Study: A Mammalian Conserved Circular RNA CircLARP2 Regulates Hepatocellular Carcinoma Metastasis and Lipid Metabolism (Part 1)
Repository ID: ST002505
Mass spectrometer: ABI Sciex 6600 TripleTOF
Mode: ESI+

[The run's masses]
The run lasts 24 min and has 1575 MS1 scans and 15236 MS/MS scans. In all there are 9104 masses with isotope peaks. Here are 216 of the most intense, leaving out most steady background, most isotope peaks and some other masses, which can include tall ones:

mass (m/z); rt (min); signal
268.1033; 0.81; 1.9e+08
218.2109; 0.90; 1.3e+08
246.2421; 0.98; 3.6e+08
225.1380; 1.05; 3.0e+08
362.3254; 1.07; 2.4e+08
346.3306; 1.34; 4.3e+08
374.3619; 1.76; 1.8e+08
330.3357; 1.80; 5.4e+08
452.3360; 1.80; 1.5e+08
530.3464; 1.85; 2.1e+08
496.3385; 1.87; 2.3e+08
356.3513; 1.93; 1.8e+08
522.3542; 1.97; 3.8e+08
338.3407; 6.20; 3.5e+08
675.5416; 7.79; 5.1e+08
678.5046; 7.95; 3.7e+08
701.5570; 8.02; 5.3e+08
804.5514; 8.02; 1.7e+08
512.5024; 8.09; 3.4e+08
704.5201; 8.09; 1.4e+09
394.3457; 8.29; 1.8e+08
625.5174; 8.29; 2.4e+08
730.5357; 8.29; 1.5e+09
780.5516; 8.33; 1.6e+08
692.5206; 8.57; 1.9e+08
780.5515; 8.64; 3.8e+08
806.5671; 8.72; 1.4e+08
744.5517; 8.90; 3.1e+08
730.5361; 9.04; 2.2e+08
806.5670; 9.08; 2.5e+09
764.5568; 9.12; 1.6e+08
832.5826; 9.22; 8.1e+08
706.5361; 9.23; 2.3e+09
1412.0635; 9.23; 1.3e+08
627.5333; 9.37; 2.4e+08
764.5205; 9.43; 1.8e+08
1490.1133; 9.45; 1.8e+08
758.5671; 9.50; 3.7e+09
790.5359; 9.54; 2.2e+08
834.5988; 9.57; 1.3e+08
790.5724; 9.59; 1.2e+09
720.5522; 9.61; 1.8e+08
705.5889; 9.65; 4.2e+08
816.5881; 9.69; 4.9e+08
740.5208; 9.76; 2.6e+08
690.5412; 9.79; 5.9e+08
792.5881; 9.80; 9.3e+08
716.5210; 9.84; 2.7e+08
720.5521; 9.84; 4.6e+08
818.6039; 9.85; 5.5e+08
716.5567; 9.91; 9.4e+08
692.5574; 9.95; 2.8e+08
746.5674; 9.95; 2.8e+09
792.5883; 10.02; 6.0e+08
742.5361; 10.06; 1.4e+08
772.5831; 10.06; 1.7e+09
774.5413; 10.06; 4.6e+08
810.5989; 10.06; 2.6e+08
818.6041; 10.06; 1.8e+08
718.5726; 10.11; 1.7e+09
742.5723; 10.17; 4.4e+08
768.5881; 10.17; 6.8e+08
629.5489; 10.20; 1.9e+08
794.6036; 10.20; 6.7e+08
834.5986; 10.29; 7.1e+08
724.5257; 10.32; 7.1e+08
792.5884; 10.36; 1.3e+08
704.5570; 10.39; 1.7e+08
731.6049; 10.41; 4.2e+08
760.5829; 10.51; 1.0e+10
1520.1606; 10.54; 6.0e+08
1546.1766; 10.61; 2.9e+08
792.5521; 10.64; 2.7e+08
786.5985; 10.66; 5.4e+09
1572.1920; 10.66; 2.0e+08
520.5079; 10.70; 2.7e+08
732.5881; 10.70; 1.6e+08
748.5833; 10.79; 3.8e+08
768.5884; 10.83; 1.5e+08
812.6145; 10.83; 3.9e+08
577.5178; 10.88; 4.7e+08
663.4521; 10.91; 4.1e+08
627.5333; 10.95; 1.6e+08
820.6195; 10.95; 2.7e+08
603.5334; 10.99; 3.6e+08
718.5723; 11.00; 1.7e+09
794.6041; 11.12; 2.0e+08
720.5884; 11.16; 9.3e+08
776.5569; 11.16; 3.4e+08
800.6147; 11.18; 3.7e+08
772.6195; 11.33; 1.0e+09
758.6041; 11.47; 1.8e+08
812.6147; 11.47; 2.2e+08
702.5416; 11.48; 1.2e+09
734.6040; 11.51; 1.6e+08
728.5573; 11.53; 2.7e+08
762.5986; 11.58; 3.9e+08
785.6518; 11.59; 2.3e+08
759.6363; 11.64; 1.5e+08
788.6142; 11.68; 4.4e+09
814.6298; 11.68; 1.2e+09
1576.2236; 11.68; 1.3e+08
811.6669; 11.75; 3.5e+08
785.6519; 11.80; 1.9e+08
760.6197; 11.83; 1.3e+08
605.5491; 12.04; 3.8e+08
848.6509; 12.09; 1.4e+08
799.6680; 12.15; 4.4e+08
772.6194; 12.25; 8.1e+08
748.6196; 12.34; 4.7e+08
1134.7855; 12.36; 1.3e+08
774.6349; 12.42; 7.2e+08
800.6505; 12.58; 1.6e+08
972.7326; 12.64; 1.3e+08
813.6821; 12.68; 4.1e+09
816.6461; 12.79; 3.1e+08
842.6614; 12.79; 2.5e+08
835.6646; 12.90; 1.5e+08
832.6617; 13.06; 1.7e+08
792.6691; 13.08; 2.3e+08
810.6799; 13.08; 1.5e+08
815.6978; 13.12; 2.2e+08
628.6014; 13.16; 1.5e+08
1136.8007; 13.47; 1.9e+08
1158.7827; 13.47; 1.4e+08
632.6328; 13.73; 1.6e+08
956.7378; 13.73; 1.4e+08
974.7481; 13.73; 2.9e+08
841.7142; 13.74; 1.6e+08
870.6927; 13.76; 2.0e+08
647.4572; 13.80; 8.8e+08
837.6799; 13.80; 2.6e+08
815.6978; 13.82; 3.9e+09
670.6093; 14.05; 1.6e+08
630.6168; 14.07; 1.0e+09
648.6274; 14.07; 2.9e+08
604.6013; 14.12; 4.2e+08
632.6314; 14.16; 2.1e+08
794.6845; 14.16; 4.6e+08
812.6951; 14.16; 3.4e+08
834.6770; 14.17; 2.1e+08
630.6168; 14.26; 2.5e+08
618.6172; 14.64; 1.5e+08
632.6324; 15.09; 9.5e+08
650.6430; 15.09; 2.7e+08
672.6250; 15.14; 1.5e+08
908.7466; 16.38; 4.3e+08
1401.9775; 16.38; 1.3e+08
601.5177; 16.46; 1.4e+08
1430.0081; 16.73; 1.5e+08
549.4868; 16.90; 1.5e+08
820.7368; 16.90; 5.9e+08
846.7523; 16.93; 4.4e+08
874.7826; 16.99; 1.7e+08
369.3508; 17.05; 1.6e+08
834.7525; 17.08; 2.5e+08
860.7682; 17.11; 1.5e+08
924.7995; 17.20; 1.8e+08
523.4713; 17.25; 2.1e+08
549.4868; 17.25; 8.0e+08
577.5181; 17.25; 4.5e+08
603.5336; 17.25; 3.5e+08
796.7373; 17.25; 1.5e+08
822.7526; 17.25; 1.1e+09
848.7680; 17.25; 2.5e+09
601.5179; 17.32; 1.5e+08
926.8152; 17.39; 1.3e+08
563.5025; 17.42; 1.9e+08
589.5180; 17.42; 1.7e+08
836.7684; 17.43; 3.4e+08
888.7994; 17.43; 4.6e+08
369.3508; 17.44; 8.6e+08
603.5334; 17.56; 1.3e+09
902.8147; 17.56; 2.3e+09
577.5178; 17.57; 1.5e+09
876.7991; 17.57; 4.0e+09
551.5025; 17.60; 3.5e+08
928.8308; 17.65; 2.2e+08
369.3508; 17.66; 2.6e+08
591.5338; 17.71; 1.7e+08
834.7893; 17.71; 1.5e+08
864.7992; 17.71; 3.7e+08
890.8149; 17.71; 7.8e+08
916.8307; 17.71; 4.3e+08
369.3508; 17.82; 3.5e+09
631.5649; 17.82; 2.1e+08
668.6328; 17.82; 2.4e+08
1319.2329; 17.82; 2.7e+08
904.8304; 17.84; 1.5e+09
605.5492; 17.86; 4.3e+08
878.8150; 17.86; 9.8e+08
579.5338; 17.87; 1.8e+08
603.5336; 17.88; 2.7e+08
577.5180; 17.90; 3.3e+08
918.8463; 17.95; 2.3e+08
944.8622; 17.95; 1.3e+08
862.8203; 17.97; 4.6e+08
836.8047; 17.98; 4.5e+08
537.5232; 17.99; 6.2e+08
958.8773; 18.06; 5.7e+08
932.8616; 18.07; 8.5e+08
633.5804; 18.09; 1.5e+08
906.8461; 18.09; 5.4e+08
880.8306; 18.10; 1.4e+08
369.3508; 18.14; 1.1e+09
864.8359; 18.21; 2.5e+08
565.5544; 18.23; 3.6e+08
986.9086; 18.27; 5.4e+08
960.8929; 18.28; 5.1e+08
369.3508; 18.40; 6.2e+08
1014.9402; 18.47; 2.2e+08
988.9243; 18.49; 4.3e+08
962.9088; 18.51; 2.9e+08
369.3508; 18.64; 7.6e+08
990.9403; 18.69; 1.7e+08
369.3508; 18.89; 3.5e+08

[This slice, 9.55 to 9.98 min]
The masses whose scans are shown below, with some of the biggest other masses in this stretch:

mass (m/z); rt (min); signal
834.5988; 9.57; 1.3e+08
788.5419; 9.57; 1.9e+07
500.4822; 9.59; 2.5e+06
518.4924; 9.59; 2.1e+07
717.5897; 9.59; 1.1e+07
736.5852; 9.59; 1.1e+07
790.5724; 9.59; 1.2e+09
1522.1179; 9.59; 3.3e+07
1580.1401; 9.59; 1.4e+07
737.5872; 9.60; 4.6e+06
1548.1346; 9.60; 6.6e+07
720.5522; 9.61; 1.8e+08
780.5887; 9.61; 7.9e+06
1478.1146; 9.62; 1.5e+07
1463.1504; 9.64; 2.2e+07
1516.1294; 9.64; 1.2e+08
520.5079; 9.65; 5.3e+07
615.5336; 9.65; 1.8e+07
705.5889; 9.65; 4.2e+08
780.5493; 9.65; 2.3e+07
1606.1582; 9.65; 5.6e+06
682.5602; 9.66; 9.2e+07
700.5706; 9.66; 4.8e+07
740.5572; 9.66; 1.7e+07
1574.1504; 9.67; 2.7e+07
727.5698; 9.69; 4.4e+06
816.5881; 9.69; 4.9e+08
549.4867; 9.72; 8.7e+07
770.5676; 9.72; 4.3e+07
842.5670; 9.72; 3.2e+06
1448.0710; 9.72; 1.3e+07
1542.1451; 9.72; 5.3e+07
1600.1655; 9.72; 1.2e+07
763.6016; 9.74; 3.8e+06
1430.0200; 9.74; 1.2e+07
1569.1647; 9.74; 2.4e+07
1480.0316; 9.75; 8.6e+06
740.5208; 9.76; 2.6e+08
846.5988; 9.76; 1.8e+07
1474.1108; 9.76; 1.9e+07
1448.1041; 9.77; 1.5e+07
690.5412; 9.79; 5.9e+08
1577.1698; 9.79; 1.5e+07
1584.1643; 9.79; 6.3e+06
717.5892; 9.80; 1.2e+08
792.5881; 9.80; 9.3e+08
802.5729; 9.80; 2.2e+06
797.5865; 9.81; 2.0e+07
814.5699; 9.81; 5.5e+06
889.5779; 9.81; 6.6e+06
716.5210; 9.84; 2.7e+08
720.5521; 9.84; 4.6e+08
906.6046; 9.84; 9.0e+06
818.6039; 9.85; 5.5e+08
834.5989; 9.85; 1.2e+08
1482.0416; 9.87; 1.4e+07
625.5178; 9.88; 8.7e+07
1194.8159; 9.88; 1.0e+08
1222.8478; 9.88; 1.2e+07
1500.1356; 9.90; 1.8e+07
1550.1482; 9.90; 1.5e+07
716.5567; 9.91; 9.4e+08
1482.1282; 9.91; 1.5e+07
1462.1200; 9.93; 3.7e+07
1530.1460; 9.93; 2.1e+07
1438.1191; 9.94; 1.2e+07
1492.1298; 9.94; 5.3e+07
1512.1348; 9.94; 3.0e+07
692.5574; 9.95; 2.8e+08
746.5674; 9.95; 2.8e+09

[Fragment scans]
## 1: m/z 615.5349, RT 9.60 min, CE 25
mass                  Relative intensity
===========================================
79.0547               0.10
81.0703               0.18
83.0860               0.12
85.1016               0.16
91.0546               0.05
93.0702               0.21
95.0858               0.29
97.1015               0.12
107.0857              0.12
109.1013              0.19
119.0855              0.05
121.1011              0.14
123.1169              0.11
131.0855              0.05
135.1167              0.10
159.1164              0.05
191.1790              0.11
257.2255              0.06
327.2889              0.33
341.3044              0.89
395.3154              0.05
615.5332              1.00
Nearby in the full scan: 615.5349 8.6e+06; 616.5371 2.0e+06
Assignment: Ion formula probably C40H71O4+.
Peaks: 615.5332: C40H71O4+ (precursor) | 395.3154: C24H43O4+ | 341.3044: C21H41O3+ | 327.2889: C20H39O3+ | 191.1790: C14H23+ | 159.1164: C12H15+ | 135.1167: C10H15+ | 131.0855: C10H11+ | 123.1169: C9H15+ | 121.1011: C9H13+ | 119.0855: C9H11+ | 109.1013: C8H13+ | 107.0857: C8H11+ | 97.1015: C7H13+ | 95.0858: C7H11+ | 93.0702: C7H9+ | 91.0546: C7H7+ | 85.1016: C6H13+ | 83.0860: C6H11+ | 81.0703: C6H9+ | 79.0547: C6H7+

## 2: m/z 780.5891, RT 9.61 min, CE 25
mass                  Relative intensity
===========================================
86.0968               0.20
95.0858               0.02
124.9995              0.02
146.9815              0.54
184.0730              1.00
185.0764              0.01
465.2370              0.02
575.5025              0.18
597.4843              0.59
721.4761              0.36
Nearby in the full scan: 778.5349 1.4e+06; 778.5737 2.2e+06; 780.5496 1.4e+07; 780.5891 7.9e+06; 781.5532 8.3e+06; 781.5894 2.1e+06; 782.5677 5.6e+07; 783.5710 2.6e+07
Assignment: Ion formula probably C45H83NO7P+. The spectrum may be mixed.
Peaks: 597.4843: C32H70O7P+ | 575.5025: C37H67O4+ | 184.0730: C5H15NO4P+ | 86.0968: C5H12N+

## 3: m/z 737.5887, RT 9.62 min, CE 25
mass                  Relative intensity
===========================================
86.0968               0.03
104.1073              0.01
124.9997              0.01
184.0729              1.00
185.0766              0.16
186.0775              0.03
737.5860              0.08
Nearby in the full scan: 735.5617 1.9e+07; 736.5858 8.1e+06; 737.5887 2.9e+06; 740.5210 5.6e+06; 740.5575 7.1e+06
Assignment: Tentatively the lipid PC O-32:0;O (C40H82NO8P, [M+H]+). The selected precursor is its M+1 isotope peak.

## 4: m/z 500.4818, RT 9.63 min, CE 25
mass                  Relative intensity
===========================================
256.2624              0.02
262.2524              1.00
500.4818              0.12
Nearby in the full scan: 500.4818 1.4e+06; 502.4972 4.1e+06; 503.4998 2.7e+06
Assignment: Tentatively the lipid Cer 34:2;O2 (C34H65NO3, [M+H-2H2O]+). Another ion of the same compound would help confirm this.
Peaks: 500.4818: C34H62NO+ (precursor) | 262.2524: C18H32N+

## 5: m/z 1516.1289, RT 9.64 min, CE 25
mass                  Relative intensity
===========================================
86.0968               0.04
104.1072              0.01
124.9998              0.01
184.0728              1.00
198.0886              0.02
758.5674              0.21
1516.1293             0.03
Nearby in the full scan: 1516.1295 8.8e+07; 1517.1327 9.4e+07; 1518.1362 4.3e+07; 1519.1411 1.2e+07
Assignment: Likely the lipid PC 34:2 (C42H80NO8P, [2M+H]+). Another ion of the same compound would help confirm this.
Peaks: 1516.1293: C84H161N2O16P2+ (precursor) | 184.0728: C5H15NO4P+

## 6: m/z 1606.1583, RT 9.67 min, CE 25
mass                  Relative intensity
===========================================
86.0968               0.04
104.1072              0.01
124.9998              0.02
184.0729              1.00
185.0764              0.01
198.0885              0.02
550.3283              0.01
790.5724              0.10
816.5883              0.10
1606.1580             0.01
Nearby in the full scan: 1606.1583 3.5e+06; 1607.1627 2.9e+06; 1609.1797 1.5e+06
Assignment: Tentatively the lipid PC O-38:6 (C46H82NO7P, [2M+Na]+). Another ion of the same compound would help confirm this.
Peaks: 1606.1580: C92H164N2NaO14P2+ (precursor) | 86.0968: C5H12N+

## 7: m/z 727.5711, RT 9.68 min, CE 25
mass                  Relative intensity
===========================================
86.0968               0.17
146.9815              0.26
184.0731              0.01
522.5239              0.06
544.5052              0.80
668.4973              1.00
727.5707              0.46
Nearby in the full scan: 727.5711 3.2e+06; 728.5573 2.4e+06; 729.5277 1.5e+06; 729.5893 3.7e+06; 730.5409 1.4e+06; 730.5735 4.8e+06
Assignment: Ion formula C39H81N2NaO6P+; adduct and structure open.
Peaks: 727.5707: C39H81N2NaO6P+ (precursor) | 544.5052: C34H67NNaO2+ | 522.5239: C34H68NO2+ | 146.9815: C2H5NaO4P+ | 86.0968: C5H12N+

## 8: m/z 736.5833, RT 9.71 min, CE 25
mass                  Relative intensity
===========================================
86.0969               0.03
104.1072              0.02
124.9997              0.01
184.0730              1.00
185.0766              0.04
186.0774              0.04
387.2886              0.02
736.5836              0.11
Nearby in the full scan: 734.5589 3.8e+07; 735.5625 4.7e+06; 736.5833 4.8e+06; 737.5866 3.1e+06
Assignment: Tentatively the lipid PC O-32:0;O (C40H82NO8P, [M+H]+).
Peaks: 736.5836: C40H83NO8P+ (precursor) | 184.0730: C5H15NO4P+

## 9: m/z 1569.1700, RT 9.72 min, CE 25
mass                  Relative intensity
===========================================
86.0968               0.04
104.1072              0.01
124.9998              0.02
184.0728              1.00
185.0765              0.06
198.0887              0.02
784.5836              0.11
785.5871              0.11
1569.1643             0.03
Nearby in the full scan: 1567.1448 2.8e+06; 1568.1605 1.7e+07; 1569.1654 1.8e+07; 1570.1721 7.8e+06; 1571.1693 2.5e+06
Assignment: Tentatively the lipid PC 34:1;O (C42H82NO9P, [2M+NH4]+). Another ion of the same compound would help confirm this.

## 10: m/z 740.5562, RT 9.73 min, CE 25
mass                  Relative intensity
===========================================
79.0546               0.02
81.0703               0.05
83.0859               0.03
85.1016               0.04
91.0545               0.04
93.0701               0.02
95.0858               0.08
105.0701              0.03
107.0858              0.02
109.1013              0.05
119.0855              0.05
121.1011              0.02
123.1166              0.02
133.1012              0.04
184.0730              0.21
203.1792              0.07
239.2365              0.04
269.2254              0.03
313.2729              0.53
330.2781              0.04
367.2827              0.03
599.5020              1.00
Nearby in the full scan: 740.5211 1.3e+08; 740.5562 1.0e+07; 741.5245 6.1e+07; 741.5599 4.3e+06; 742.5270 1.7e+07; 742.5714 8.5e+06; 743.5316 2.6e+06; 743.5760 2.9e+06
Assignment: Elutes with scan 5, and the two masses fit one molecule, C42H80NO8P, as [2M+H]+ there and [M+H-H2O]+ here. So this ion is probably C42H79NO7P+.

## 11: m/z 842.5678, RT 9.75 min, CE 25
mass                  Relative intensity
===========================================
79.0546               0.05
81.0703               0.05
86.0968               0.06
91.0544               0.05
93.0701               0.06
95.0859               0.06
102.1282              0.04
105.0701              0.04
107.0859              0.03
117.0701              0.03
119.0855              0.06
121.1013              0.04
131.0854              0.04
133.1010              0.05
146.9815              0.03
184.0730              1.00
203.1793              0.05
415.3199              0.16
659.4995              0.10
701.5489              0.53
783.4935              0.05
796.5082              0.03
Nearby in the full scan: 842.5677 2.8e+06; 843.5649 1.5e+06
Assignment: Ion formula probably C49H81NO8P+.
Peaks: 415.3199: C27H43O3+ | 203.1793: C15H23+ | 184.0730: C5H15NO4P+ | 133.1010: C10H13+ | 119.0855: C9H11+ | 105.0701: C8H9+ | 95.0859: C7H11+ | 93.0701: C7H9+ | 91.0544: C7H7+ | 86.0968: C5H12N+ | 81.0703: C6H9+ | 79.0546: C6H7+

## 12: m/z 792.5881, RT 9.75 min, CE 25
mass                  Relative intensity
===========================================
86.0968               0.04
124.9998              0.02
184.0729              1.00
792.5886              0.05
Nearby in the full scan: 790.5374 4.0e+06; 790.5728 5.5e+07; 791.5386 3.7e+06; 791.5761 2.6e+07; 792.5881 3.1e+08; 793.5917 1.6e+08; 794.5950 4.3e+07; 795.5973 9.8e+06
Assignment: Likely the lipid PC O-38:6 (C46H82NO7P, [M+H]+).
Peaks: 792.5886: C46H83NO7P+ (precursor) | 184.0729: C5H15NO4P+

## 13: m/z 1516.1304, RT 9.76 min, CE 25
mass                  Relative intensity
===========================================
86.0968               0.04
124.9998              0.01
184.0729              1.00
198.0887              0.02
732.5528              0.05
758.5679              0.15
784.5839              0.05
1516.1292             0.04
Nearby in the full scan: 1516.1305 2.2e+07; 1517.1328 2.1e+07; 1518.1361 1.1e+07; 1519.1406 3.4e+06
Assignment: Likely the lipid PC 34:2 (C42H80NO8P, [2M+H]+). Another ion of the same compound would help confirm this.
Peaks: 1516.1292: C84H161N2O16P2+ (precursor) | 184.0729: C5H15NO4P+

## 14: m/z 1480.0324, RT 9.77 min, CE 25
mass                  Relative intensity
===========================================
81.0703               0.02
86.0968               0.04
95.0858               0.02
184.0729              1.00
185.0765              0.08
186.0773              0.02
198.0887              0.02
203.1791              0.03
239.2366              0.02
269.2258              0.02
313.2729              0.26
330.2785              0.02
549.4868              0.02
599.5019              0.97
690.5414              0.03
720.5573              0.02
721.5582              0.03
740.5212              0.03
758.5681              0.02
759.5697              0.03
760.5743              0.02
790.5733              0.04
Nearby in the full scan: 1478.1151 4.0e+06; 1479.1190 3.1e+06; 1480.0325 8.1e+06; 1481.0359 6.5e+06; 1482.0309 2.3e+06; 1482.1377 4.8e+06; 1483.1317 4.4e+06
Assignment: Ion formula probably C82H149N2O16P2+. Another ion of the same compound would help confirm this.

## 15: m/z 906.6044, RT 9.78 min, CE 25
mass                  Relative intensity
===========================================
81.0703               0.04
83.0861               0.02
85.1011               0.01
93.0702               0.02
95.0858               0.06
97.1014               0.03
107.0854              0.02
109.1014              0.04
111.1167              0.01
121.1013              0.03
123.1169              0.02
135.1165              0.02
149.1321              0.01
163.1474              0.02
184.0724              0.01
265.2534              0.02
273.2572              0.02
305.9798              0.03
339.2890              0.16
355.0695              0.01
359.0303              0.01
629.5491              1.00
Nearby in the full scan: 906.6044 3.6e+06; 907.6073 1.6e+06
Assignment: Fragments are those of a phosphatidylinositol. Mass fits PI 38:3, C47H85O13P, as [M+NH4]+. Sum composition; the individual chains are not resolved.
Peaks: 629.5491: C41H73O4+ | 339.2890: C21H39O3+ | 109.1014: C8H13+ | 95.0858: C7H11+

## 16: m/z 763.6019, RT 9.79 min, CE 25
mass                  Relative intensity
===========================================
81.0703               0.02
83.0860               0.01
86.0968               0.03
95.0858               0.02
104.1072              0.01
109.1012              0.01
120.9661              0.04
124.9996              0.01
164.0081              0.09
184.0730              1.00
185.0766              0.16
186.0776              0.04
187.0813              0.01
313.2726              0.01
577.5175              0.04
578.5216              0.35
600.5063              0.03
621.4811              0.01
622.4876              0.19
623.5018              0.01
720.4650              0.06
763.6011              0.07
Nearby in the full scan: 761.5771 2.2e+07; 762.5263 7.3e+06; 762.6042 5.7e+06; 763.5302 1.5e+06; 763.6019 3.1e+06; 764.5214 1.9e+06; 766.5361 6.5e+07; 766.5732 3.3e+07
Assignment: [M+H]+ of PC 34:0, C42H84NO8P. The selected precursor is its M+1 isotope peak.

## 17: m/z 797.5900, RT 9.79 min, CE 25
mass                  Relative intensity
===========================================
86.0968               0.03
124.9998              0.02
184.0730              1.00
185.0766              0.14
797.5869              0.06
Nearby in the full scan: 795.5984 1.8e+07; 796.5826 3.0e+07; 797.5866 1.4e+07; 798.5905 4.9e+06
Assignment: Ion formula probably C45H83NO8P+.

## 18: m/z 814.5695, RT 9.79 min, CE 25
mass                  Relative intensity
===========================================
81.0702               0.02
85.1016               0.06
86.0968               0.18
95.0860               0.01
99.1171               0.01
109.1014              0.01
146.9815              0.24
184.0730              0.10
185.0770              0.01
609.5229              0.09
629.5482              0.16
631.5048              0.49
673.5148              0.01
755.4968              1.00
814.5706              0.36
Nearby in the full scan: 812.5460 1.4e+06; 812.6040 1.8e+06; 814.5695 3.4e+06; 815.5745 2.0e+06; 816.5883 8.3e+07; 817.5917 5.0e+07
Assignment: Appears at about the same time as scan 12, and together they fit one molecule, C46H82NO7P, as [M+H]+ there and [M+Na]+ here. That would make the ion C46H82NNaO7P+.
Peaks: 814.5706: C46H82NNaO7P+ (precursor) | 629.5482: C39H74NaO4+ | 146.9815: C2H5NaO4P+ | 86.0968: C5H12N+ | 85.1016: C6H13+

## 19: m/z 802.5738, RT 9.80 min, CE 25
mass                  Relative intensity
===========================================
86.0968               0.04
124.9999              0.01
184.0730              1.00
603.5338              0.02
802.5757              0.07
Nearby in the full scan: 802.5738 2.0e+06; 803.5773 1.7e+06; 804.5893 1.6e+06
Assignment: Ion formula probably C45H82NNaO7P+. Another ion of the same compound would help confirm this.

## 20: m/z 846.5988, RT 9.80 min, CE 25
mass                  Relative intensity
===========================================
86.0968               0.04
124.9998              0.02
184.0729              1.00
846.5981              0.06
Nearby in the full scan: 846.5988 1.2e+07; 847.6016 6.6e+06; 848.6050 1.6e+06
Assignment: Likely formula C49H84NO8P ([M+H]+, ion C49H85NO8P+).
Peaks: 846.5981: C49H85NO8P+ (precursor) | 184.0729: C5H15NO4P+

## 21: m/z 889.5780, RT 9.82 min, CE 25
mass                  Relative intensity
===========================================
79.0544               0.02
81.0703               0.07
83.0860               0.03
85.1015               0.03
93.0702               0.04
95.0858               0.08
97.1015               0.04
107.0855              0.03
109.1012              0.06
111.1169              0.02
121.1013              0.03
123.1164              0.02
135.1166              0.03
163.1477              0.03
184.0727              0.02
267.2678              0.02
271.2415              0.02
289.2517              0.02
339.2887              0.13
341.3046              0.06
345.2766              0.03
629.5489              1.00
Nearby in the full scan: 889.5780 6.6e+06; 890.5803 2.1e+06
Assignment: Comes out with scan 15, and the two masses fit one molecule, C47H85O13P, as [M+NH4]+ there and [M+H]+ here. Tentatively the lipid PI 38:3 (C47H85O13P, [M+H]+).
Peaks: 629.5489: C41H73O4+ | 341.3046: C21H41O3+ | 339.2887: C21H39O3+ | 109.1012: C8H13+ | 95.0858: C7H11+ | 81.0703: C6H9+

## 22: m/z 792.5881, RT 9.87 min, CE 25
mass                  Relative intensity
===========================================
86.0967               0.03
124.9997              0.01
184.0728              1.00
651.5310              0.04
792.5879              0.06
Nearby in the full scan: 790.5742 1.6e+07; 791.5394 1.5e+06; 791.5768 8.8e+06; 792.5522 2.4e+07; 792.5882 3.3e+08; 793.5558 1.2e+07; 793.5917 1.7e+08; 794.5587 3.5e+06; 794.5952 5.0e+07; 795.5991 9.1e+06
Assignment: Likely formula C46H82NO7P ([M+H]+, ion C46H83NO7P+). Likely class: Glycerophospholipids.
Peaks: 792.5879: C46H83NO7P+ (precursor) | 184.0728: C5H15NO4P+

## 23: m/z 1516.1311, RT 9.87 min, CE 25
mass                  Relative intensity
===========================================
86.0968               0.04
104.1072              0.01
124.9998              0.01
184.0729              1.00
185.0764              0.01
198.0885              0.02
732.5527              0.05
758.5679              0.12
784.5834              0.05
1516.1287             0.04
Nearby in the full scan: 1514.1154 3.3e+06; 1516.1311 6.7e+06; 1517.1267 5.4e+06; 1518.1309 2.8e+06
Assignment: Tentatively the lipid PC 34:2 (C42H80NO8P, [2M+H]+). Another ion of the same compound would help confirm this.
Peaks: 1516.1287: C84H161N2O16P2+ (precursor) | 184.0729: C5H15NO4P+

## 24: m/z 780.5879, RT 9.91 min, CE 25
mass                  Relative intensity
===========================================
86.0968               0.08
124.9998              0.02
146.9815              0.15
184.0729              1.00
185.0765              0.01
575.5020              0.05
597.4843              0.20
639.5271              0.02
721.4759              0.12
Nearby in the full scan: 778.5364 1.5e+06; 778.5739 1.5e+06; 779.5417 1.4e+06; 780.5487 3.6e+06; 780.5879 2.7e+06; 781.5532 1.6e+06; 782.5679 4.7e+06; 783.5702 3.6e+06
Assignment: Ion formula probably C45H83NO7P+. The spectrum may be mixed.
Peaks: 597.4843: C32H70O7P+ | 184.0729: C5H15NO4P+ | 86.0968: C5H12N+

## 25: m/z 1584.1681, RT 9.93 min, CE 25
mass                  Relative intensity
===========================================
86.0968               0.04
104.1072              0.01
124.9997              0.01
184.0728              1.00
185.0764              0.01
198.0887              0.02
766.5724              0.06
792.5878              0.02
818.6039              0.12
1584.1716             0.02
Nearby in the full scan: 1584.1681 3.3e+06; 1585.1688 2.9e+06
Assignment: Elutes with scan 12, and the two masses fit one molecule, C46H82NO7P, as [M+H]+ there and [2M+H]+ here. Likely the lipid PC O-38:6 (C46H82NO7P, [2M+H]+). Another ion of the same compound would help confirm this.
Peaks: 1584.1716: C92H165N2O14P2+ (precursor) | 184.0728: C5H15NO4P+

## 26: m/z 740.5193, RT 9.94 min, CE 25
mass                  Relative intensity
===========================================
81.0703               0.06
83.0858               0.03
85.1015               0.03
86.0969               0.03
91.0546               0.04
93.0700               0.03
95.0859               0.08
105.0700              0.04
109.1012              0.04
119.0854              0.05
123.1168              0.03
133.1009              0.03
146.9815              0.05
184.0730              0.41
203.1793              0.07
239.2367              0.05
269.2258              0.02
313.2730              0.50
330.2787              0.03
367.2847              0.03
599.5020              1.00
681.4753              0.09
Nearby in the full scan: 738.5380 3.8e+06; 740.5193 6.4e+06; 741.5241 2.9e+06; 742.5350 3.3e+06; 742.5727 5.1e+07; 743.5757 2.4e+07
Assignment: Ion formula C41H75NO8P+; adduct and structure open.

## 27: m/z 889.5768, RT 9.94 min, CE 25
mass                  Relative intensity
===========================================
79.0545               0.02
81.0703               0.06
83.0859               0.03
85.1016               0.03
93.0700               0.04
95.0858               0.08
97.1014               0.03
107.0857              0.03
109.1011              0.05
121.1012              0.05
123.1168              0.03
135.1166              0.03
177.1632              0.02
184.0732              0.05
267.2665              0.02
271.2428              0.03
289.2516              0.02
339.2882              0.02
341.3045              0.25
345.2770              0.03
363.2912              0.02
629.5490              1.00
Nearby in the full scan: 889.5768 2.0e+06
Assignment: Appears at about the same time as scan 15, and the two masses fit one molecule, C47H85O13P, as [M+NH4]+ there and [M+H]+ here. Tentatively the lipid PI 38:3 (C47H85O13P, [M+H]+).
Peaks: 629.5490: C41H73O4+ | 341.3045: C21H41O3+ | 121.1012: C9H13+ | 109.1011: C8H13+ | 95.0858: C7H11+ | 93.0700: C7H9+ | 81.0703: C6H9+

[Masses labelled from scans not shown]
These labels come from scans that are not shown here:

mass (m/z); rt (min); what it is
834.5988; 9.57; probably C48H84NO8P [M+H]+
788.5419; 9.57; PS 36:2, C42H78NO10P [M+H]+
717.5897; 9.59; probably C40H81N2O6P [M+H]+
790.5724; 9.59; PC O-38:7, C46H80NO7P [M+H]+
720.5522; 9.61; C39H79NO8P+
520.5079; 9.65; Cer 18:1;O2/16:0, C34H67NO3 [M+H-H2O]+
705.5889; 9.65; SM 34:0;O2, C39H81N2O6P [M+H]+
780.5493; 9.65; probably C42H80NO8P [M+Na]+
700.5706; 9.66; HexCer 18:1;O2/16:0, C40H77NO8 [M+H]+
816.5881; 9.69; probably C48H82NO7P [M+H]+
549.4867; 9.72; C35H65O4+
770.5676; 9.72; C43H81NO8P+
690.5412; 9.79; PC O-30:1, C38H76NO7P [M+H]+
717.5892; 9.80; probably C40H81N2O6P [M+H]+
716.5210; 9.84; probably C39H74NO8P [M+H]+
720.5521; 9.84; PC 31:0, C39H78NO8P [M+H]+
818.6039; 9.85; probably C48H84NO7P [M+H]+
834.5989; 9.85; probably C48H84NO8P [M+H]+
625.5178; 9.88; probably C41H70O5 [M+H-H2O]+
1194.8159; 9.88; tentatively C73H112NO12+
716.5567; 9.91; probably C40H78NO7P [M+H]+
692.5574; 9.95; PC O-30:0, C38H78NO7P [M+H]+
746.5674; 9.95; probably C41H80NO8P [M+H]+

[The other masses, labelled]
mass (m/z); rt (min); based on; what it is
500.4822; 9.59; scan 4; tentatively Cer 34:2;O2, C34H65NO3 [M+H-2H2O]+
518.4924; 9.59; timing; probably [M+H-H2O]+ of the molecule that gives 500.4822 (tentatively Cer 34:2;O2)
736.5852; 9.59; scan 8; tentatively PC O-32:0;O, C40H82NO8P [M+H]+
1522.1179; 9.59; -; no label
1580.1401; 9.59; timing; probably [2M+H]+ of the molecule that gives 790.5724 (PC O-38:7)
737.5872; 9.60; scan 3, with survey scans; probably an isotope peak of 736.5852
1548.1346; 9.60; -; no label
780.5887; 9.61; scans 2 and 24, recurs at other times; tentatively C45H83NO7P+ (the spectrum may be mixed) (perhaps background, or a peak's tail)
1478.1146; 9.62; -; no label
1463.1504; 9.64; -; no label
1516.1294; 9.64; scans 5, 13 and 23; likely PC 34:2, C42H80NO8P [2M+H]+
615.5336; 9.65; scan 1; tentatively C40H71O4+
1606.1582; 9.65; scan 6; tentatively PC O-38:6, C46H82NO7P [2M+Na]+
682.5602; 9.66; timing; probably [M+H-H2O]+ of the molecule that gives 700.5706 (HexCer 18:1;O2/16:0)
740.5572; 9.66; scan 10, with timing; probably [M+H-H2O]+ of the molecule that gives 1516.1294 (likely PC 34:2)
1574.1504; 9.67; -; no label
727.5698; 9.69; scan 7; C39H81N2NaO6P+
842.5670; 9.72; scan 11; tentatively C49H81NO8P+
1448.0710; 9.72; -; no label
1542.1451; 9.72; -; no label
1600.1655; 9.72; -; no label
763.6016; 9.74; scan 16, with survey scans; probably an isotope peak of 762.6021
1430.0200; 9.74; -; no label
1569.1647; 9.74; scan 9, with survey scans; probably an isotope peak of 1568.1609, and not the ion that its scan alone suggests
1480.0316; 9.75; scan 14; tentatively C82H149N2O16P2+
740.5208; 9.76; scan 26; probably C41H75NO8P+
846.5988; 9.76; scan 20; probably C49H84NO8P [M+H]+
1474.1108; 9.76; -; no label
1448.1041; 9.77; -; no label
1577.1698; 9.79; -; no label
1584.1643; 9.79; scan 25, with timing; probably [2M+H]+ of the molecule that gives 792.5881 (likely PC O-38:6)
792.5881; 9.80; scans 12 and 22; likely PC O-38:6, C46H82NO7P [M+H]+
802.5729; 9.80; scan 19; tentatively C45H82NNaO7P+
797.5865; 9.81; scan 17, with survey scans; probably an isotope peak of 796.5826
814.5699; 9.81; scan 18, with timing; probably [M+Na]+ of the molecule that gives 792.5881 (likely PC O-38:6)
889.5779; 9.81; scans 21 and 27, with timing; probably [M+H]+ of the molecule that gives 906.6046 (PI 38:3)
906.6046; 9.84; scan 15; PI 38:3, C47H85O13P [M+NH4]+
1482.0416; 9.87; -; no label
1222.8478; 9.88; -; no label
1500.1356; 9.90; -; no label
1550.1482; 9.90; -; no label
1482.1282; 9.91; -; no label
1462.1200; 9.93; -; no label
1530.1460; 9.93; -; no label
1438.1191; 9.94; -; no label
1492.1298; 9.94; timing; probably [2M+H]+ of the molecule that gives 746.5674 (C41H80NO8P)
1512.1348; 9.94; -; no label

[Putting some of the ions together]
- At 9.59 min, 2 masses probably come from one molecule, PC O-38:7 (C46H80NO7P): 790.5724 [M+H]+ and 1580.1401 [2M+H]+.
- At 9.59 min, 2 masses probably come from one molecule, tentatively Cer 34:2;O2 (C34H65NO3): 500.4822 [M+H-2H2O]+ and 518.4924 [M+H-H2O]+.
- At 9.64 min, 2 masses probably come from one molecule, likely PC 34:2 (C42H80NO8P): 1516.1294 [2M+H]+ and 740.5572 [M+H-H2O]+.
- At 9.66 min, 2 masses probably come from one molecule, HexCer 18:1;O2/16:0 (C40H77NO8): 700.5706 [M+H]+ and 682.5602 [M+H-H2O]+.
- At 9.80 min, 3 masses probably come from one molecule, likely PC O-38:6 (C46H82NO7P): 792.5881 [M+H]+, 814.5699 [M+Na]+ and 1584.1643 [2M+H]+.
- At 9.84 min, 2 masses probably come from one molecule, PI 38:3 (C47H85O13P): 906.6046 [M+NH4]+ and 889.5779 [M+H]+.
- At 9.95 min, 2 masses probably come from one molecule, C41H80NO8P: 746.5674 [M+H]+ and 1492.1298 [2M+H]+.